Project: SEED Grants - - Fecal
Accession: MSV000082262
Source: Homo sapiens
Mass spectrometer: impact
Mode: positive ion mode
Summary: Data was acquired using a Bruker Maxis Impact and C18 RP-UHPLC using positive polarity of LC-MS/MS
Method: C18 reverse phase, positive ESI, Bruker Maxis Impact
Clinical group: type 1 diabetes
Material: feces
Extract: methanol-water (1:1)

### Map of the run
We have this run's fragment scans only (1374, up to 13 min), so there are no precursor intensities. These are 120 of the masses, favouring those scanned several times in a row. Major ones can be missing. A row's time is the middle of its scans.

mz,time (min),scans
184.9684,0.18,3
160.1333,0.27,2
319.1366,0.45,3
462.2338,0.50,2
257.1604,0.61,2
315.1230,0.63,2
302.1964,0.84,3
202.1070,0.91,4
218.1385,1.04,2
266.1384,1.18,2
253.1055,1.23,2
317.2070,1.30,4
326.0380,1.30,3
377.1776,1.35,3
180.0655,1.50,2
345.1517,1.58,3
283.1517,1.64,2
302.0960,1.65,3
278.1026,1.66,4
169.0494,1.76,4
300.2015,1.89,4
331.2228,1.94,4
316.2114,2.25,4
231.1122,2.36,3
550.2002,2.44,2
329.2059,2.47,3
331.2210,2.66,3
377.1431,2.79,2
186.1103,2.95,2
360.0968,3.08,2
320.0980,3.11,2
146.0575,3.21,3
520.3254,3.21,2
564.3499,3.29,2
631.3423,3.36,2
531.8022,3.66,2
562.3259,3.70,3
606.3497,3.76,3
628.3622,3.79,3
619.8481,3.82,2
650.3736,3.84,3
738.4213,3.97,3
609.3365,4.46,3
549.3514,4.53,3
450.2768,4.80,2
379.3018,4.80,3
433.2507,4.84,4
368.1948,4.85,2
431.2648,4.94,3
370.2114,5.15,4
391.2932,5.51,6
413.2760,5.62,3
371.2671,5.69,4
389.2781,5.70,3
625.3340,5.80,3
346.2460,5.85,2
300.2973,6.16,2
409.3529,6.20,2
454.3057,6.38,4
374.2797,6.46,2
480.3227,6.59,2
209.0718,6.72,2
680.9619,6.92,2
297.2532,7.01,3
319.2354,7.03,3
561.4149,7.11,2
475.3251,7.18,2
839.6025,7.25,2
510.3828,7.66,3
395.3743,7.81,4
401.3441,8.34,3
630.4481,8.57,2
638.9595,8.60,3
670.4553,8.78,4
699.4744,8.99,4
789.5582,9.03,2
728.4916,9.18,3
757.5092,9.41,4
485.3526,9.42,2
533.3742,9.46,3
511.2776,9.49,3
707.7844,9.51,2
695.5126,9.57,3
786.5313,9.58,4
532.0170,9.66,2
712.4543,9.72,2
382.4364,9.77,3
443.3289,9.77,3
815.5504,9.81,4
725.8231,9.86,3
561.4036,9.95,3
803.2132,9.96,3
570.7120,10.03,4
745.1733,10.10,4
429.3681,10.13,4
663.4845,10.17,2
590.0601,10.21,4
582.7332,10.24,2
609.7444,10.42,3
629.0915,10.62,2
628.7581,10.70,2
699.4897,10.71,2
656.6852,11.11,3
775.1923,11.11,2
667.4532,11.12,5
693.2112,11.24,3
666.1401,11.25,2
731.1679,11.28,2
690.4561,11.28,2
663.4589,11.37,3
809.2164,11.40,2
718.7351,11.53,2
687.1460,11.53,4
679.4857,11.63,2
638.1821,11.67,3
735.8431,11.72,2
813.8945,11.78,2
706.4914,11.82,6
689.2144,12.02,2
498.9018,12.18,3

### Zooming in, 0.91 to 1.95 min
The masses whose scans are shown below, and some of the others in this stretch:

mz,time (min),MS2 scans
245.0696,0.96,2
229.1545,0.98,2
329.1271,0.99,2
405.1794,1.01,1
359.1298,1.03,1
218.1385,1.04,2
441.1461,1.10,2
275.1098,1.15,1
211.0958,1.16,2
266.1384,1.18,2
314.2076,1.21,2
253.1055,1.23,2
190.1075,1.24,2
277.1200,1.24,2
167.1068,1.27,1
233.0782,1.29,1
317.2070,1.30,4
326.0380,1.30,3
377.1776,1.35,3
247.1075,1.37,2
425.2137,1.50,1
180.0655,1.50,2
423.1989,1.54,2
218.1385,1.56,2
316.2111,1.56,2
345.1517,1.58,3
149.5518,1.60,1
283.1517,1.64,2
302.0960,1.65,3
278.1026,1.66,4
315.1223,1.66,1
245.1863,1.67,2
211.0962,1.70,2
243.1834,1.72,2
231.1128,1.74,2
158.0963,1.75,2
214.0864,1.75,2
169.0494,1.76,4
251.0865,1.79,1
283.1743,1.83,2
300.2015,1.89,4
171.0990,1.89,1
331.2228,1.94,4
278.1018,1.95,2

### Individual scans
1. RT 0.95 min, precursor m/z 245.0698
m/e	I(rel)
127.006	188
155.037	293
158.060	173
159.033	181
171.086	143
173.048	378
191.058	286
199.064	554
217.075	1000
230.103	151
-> Likely metal adduct ion. This scan alone may not settle the call.

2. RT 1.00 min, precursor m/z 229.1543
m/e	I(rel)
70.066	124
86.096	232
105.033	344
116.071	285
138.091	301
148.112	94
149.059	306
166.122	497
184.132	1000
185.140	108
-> Assigned ions: 184.132 C10H18NO2+, 166.122 C10H16NO+. Ion C11H21N2O3+, likely [M+H]+ of C11H20N2O3; structure open. Class: Carboxylic acids and derivatives.

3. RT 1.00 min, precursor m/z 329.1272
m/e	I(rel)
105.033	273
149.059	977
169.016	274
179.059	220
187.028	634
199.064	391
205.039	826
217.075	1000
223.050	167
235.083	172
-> Likely metal adduct ion.

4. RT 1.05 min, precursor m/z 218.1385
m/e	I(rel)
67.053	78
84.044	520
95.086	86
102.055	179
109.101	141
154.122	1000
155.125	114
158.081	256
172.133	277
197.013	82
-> Assigned product ions: 172.133 C9H18NO2+, 158.081 C7H12NO3+, 154.122 C9H16NO+, 84.044 C4H6NO+. Composition C10H20NO4+; not identified further.

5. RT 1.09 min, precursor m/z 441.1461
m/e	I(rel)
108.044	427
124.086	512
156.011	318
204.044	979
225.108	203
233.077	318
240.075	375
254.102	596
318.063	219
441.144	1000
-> Assigned product ions: 240.075 C13H10N3O2+, 156.011 C6H6NO2S+, 124.086 C6H10N3+, 108.044 C6H6NO+. Tentative composition C18H25N4O7S+.
Ranked candidates for C18H24N4O7S [M+H]+:
Cc1cc(C)nc(NS(=O)(=O)c2ccc(NC3OC(CO)C(O)C(O)C3O)cc2)n1, p=21%
not listed, p=79%

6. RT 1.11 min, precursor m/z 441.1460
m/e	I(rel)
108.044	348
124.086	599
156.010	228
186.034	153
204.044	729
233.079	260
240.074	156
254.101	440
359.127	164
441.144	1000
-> Assigned product ions: 124.086 C6H10N3+, 108.044 C6H6NO+. Ion C18H25N4O7S+, likely [M+H]+ of C18H24N4O7S; structure open. Class: Benzene and substituted derivatives.
Ranked candidates for C18H24N4O7S [M+H]+:
Cc1cc(C)nc(NS(=O)(=O)c2ccc(NC3OC(CO)C(O)C(O)C3O)cc2)n1, p=43%
not listed, p=57%

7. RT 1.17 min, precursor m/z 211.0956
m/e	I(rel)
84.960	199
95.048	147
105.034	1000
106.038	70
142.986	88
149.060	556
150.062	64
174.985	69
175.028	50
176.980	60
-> [M+H]+ of C11H14O4; best candidate, uncertain: 2-(2-Hydroxyethoxy)ethyl benzoate, O=C(OCCOCCO)c1ccccc1. This scan alone may not settle the call.
Ranked candidates for C11H14O4 [M+H]+:
2-(2-Hydroxyethoxy)ethyl benzoate, O=C(OCCOCCO)c1ccccc1, p=68%
not listed, p=32%

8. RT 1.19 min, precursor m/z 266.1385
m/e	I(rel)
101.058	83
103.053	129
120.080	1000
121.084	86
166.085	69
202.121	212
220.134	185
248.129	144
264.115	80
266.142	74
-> Peaks explained: 220.134 C13H18NO2+, 202.121 C13H16NO+, 120.080 C8H10N+. Composition C14H20NO4+; not identified further.

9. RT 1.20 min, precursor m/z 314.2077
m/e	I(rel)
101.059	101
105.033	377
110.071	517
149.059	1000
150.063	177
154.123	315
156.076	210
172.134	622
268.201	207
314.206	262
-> Assigned ions: 172.134 C9H18NO2+, 149.059 C9H9O2+, 110.071 C5H8N3+. Tentative composition C15H28N3O4+.

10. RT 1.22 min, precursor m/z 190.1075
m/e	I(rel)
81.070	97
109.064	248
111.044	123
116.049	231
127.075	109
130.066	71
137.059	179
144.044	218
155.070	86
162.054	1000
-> Peaks explained: 137.059 C8H9O2+, 111.044 C6H7O2+, 109.064 C7H9O+. Ion C8H16NO4+, likely [M+NH4]+ of C8H12O4; structure open. Some main peaks are unassigned, so the spectrum may be mixed.

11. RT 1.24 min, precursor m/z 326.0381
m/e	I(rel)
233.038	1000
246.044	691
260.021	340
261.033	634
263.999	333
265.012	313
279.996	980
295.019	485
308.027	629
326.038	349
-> Fragment formulas: 308.027 C11H10N5O2S2+, 279.996 C9H6N5O2S2+, 246.044 C10H8N5OS+. [M+H]+ of C11H11N5O3S2, probably Urothion, CSc1c(C(O)CO)sc2nc3nc(N)[nH]c(=O)c3nc12.
Ranked candidates for C11H11N5O3S2 [M+H]+:
Urothion, CSc1c(C(O)CO)sc2nc3nc(N)[nH]c(=O)c3nc12, p=76%
not listed, p=24%

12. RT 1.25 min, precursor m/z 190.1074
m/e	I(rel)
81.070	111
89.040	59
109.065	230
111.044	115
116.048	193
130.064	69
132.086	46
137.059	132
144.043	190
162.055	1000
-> Assigned ions: 137.059 C8H9O2+, 109.065 C7H9O+. Ion C8H16NO4+, likely [M+NH4]+ of C8H12O4; structure open. Some main peaks are unassigned, so the spectrum may be mixed.

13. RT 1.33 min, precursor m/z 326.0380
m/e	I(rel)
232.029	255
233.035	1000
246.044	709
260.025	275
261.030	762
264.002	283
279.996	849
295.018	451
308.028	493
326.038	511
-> Assigned product ions: 308.028 C11H10N5O2S2+, 279.996 C9H6N5O2S2+, 246.044 C10H8N5OS+. [M+H]+ of C11H11N5O3S2, probably Urothion, CSc1c(C(O)CO)sc2nc3nc(N)[nH]c(=O)c3nc12.
Ranked candidates for C11H11N5O3S2 [M+H]+:
Urothion, CSc1c(C(O)CO)sc2nc3nc(N)[nH]c(=O)c3nc12, p=78%
not listed, p=22%

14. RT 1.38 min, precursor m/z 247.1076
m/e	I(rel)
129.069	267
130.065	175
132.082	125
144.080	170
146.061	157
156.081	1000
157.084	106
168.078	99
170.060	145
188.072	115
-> Fragments: 156.081 C11H10N+, 130.065 C9H8N+, 129.069 C10H9+. Ion C13H15N2O3+, likely [M+H]+ of C13H14N2O3; structure open.
Ranked candidates for C13H14N2O3 [M+H]+:
O=C(O)C1Cc2c([nH]c3ccccc23)C(CO)N1, p=38%
3-(2-acetyl-1H-indol-3-yl)-2-aminopropanoic acid, CC(=O)c1[nH]c2ccccc2c1CC(N)C(=O)O, p=4%
3-(3-acetylindol-3-yl)-2-aminopropanoic acid, CC(=O)C1(CC(N)C(=O)O)C=Nc2ccccc21, p=3%
not listed, p=55%

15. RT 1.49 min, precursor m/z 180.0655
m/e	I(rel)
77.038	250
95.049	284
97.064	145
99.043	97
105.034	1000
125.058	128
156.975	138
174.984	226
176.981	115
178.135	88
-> Composition C9H10NO3+; not identified further. This scan alone may not settle the call.

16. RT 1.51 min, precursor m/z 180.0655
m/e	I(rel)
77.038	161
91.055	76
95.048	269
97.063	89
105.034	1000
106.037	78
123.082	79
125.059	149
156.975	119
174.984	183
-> Peaks explained: 125.059 C7H9O2+, 105.034 C7H5O+, 95.048 C6H7O+, 77.038 C6H5+. Composition C9H10NO3+; not identified further.

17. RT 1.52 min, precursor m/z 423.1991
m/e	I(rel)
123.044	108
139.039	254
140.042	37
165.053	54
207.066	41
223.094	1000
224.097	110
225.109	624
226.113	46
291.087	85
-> Assigned product ions: 225.109 C10H18NaO4+, 223.094 C10H16NaO4+. Tentative composition C20H32NaO8+.

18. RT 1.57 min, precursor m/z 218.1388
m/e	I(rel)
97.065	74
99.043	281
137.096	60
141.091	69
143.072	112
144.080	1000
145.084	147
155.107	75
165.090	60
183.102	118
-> Peaks explained: 183.102 C10H15O3+, 99.043 C5H7O2+. Composition C10H20NO4+; not identified further.

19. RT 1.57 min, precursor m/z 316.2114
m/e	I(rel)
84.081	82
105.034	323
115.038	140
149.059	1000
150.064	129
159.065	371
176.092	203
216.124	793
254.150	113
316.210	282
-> Assigned product ions: 216.124 C10H18NO4+, 149.059 C9H9O2+. [M+H]+ of C16H29NO5; a weak lead is COC(=O)CCC(=O)OCCN1C(C)(C)CC(O)CC1(C)C or something close to it.
Ranked candidates for C16H29NO5 [M+H]+:
COC(=O)CCC(=O)OCCN1C(C)(C)CC(O)CC1(C)C, p=41%
C=C(CC(=O)OC)OOCCN1C(C)(C)CC(O)CC1(C)C, p=7%
COC(=O)CCC(=O)OCCN1C(C)(C)CCC(O)C1(C)C, p=5%
not listed, p=47%

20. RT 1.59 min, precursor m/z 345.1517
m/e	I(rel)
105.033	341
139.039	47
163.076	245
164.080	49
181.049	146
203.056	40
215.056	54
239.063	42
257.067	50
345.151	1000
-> Not annotated.

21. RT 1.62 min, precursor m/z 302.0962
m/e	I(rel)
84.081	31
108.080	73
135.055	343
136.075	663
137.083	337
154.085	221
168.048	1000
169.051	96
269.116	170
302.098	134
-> [M+H]+ of C15H15N3O2S; best candidate, uncertain: Cc1c[nH]c(CSc2nc3ccc(O)cc3[nH]2)c(C)c1=O.
Ranked candidates for C15H15N3O2S [M+H]+:
Cc1c[nH]c(CSc2nc3ccc(O)cc3[nH]2)c(C)c1=O, p=56%
COc1ccnc(CSc2nc3c(O)cccc3[nH]2)c1C (in silico), p=4%
not listed, p=40%

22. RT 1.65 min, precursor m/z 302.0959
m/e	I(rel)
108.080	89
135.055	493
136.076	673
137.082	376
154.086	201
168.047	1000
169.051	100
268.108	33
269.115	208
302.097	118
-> Peaks explained: 168.047 C8H10NOS+, 136.076 C8H10NO+, 135.055 C7H7N2O+. [M+H]+ of C15H15N3O2S; best candidate, uncertain: Cc1c[nH]c(CSc2nc3ccc(O)cc3[nH]2)c(C)c1=O.
Ranked candidates for C15H15N3O2S [M+H]+:
Cc1c[nH]c(CSc2nc3ccc(O)cc3[nH]2)c(C)c1=O, p=57%
COc1ccnc(CSc2nc3c(O)cccc3[nH]2)c1C (in silico), p=4%
not listed, p=39%

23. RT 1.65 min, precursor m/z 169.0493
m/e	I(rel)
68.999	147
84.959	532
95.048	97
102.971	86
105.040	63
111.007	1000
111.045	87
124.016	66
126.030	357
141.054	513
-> Fragment formulas: 141.054 C7H9O3+, 111.007 C5H3O3+, 95.048 C6H7O+, 68.999 C3HO2+. [M+H]+ of C8H8O4; best candidate, uncertain: 2,6-Dimethoxyquinone, COC1=CC(=O)C=C(OC)C1=O.
Ranked candidates for C8H8O4 [M+H]+:
2,6-Dimethoxyquinone, COC1=CC(=O)C=C(OC)C1=O, p=59%
2,5-Dimethoxy-1,4-benzoquinone, COC1=CC(=O)C(OC)=CC1=O, p=14%
4,5-dimethoxycyclohexa-3,5-diene-1,2-dione, COC1=CC(=O)C(=O)C=C1OC, p=5%
3,5-dimethoxycyclohexa-3,5-diene-1,2-dione, COC1=CC(=O)C(=O)C(OC)=C1, p=4%
not listed, p=18%

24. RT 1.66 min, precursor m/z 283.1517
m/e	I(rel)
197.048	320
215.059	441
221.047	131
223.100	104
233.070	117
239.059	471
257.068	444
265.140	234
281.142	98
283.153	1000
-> Tentative composition C13H24NaO5+. Some main peaks are unassigned, so the spectrum may be mixed.

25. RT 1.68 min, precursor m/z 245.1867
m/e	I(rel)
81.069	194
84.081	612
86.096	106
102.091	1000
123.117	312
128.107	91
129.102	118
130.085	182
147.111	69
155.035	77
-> Peaks explained: 129.102 C6H13N2O+, 123.117 C9H15+, 102.091 C5H12NO+, 86.096 C5H12N+, 84.081 C5H10N+, 81.069 C6H9+. Ion C12H25N2O3+, likely [M+H]+ of C12H24N2O3; structure open.

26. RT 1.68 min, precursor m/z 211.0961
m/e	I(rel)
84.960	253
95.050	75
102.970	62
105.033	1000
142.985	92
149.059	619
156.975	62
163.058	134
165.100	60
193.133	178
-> Ion C11H15O4+, likely [M+H]+ of C11H14O4; structure open. This scan alone may not settle the call.
Ranked candidates for C11H14O4 [M+H]+:
2-(2-Hydroxyethoxy)ethyl benzoate, O=C(OCCOCCO)c1ccccc1, p=23%
2,3-dihydroxybutyl benzoate, CC(O)C(O)COC(=O)c1ccccc1, p=5%
2,4-dihydroxybutyl benzoate, O=C(OCC(O)CCO)c1ccccc1, p=4%
not listed, p=68%

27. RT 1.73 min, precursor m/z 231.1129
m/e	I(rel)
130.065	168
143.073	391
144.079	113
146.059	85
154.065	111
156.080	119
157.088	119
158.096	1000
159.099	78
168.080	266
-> Losses: C2H5NO2 (glycine) to 156.080. Diagnostic: 130.065 indolylmethyl (quinolinium). [M+H]+, C13H14N2O2, CC1NC(C(=O)O)Cc2c1[nH]c1ccccc21, Tetrahydroharman-3-carboxylic acid [level 2]

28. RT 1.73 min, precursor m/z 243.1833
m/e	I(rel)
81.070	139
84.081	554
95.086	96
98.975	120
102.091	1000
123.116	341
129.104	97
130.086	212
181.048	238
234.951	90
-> Low-mass fragments fit 95.086 C7H11+, 84.081 C5H10N+.

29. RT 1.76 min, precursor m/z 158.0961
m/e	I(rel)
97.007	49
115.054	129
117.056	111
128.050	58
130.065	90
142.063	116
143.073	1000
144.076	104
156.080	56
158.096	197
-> Peaks explained: 130.065 C9H8N+, 128.050 C9H6N+, 115.054 C9H7+. Composition C11H12N+; not identified further. May be an in-source fragment.

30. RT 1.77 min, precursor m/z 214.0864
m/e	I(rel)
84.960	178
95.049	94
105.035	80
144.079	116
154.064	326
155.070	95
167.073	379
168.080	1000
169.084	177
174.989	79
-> Elutes with scan 27, and the two masses fit one molecule, C13H14N2O2, as [M+H]+ there and [M+H-NH3]+ here. So this ion is probably C13H12NO2+.

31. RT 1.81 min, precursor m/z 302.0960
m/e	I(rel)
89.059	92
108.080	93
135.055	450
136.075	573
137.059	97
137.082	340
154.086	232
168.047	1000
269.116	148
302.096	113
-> Assigned product ions: 168.047 C8H10NOS+, 136.075 C8H10NO+. [M+H]+ of C15H15N3O2S; best candidate, uncertain: Cc1c[nH]c(CSc2nc3ccc(O)cc3[nH]2)c(C)c1=O.
Ranked candidates for C15H15N3O2S [M+H]+:
Cc1c[nH]c(CSc2nc3ccc(O)cc3[nH]2)c(C)c1=O, p=56%
COc1ccnc(CSc2nc3c(O)cccc3[nH]2)c1C (in silico), p=4%
not listed, p=40%

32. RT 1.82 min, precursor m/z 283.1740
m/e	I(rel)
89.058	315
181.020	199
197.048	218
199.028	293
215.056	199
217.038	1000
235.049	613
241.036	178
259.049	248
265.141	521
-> Low-mass fragments fit 89.058 C4H9O2+.

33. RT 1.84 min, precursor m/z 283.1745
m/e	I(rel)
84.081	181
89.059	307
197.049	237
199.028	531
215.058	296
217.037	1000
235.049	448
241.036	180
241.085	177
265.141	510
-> Low-mass fragments fit 89.059 C4H9O2+, 84.081 C5H10N+.

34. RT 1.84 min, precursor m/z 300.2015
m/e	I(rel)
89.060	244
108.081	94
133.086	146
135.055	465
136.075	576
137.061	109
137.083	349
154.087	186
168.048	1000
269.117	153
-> Tentative composition C12H30NO7+. This scan alone may not settle the call.

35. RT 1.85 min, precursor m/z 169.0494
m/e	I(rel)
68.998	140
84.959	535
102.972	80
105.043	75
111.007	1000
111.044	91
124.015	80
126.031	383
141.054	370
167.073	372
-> Assigned ions: 141.054 C7H9O3+, 111.044 C6H7O2+, 111.007 C5H3O3+, 68.998 C3HO2+. [M+H]+ of C8H8O4; best candidate, uncertain: 2,6-Dimethoxyquinone, COC1=CC(=O)C=C(OC)C1=O.
Ranked candidates for C8H8O4 [M+H]+:
2,6-Dimethoxyquinone, COC1=CC(=O)C=C(OC)C1=O, p=58%
2,5-Dimethoxy-1,4-benzoquinone, COC1=CC(=O)C(OC)=CC1=O, p=14%
4,5-dimethoxycyclohexa-3,5-diene-1,2-dione, COC1=CC(=O)C(=O)C=C1OC, p=5%
3,5-dimethoxycyclohexa-3,5-diene-1,2-dione, COC1=CC(=O)C(=O)C(OC)=C1, p=4%
not listed, p=19%

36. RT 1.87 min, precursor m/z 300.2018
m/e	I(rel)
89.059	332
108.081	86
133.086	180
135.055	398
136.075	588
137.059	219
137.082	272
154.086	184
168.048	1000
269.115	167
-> Tentative composition C12H30NO7+. This scan alone may not settle the call.

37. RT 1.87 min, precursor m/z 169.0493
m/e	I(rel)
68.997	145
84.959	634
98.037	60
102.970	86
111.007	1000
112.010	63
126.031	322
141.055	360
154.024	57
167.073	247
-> [M+H]+ of C8H8O4; best candidate, uncertain: 2,6-Dimethoxyquinone, COC1=CC(=O)C=C(OC)C1=O.
Ranked candidates for C8H8O4 [M+H]+:
2,6-Dimethoxyquinone, COC1=CC(=O)C=C(OC)C1=O, p=58%
2,5-Dimethoxy-1,4-benzoquinone, COC1=CC(=O)C(OC)=CC1=O, p=14%
4,5-dimethoxycyclohexa-3,5-diene-1,2-dione, COC1=CC(=O)C(=O)C=C1OC, p=5%
3,5-dimethoxycyclohexa-3,5-diene-1,2-dione, COC1=CC(=O)C(=O)C(OC)=C1, p=4%
not listed, p=19%

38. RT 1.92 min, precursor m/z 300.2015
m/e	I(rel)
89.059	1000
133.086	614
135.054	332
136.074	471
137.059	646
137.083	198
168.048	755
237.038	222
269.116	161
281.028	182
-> Tentative composition C12H30NO7+. This scan alone may not settle the call.

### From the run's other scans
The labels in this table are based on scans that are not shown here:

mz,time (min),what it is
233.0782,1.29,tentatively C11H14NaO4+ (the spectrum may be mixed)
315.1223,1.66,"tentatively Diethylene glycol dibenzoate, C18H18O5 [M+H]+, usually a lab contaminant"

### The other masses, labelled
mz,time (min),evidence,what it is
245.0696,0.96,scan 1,probably a metal adduct ion
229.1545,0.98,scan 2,probably C11H20N2O3 [M+H]+
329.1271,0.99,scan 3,probably a metal adduct ion
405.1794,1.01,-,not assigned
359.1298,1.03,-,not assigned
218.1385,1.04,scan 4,C10H20NO4+
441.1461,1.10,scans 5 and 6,probably C18H24N4O7S [M+H]+
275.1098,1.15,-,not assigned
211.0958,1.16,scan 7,"tentatively 2-(2-Hydroxyethoxy)ethyl benzoate, C11H14O4 [M+H]+, usually a lab contaminant"
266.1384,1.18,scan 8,C14H20NO4+
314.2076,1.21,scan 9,tentatively C15H28N3O4+
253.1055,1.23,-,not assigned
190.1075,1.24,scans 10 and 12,probably C8H12O4 [M+NH4]+ (the spectrum may be mixed)
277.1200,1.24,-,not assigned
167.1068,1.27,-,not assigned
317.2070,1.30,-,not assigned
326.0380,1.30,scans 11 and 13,"likely Urothion, C11H11N5O3S2 [M+H]+"
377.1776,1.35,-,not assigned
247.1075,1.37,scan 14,probably C13H14N2O3 [M+H]+
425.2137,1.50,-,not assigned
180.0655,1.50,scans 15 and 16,probably C9H10NO3+
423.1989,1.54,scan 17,tentatively C20H32NaO8+
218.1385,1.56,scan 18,probably C10H20NO4+
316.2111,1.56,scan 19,"tentatively COC(=O)CCC(=O)OCCN1C(C)(C)CC(O)CC1(C)C or an isomer, C16H29NO5 [M+H]+, usually a lab contaminant"
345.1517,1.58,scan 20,not assigned
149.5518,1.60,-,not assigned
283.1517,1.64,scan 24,tentatively C13H24NaO5+ (the spectrum may be mixed)
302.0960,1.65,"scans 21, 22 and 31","tentatively Cc1c[nH]c(CSc2nc3ccc(O)cc3[nH]2)c(C)c1=O, C15H15N3O2S [M+H]+"
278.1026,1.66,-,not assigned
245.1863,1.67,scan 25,probably C12H24N2O3 [M+H]+
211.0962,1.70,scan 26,probably C11H14O4 [M+H]+
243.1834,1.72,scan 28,not assigned
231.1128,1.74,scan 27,"putatively Tetrahydroharman-3-carboxylic acid, C13H14N2O2 [M+H]+"
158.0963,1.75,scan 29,C11H12N+
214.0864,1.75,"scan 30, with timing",probably [M+H-NH3]+ of the molecule that gives 231.1128 (putatively Tetrahydroharman-3-carboxylic acid)
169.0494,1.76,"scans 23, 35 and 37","tentatively 2,6-Dimethoxyquinone, C8H8O4 [M+H]+"
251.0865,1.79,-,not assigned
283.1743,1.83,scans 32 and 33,not assigned
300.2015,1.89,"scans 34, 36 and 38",tentatively C12H30NO7+
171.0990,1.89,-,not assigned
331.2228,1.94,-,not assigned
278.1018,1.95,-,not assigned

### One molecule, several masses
- At 1.74 min, 2 masses probably come from one molecule, putatively Tetrahydroharman-3-carboxylic acid (C13H14N2O2): 231.1128 [M+H]+ and 214.0864 [M+H-NH3]+.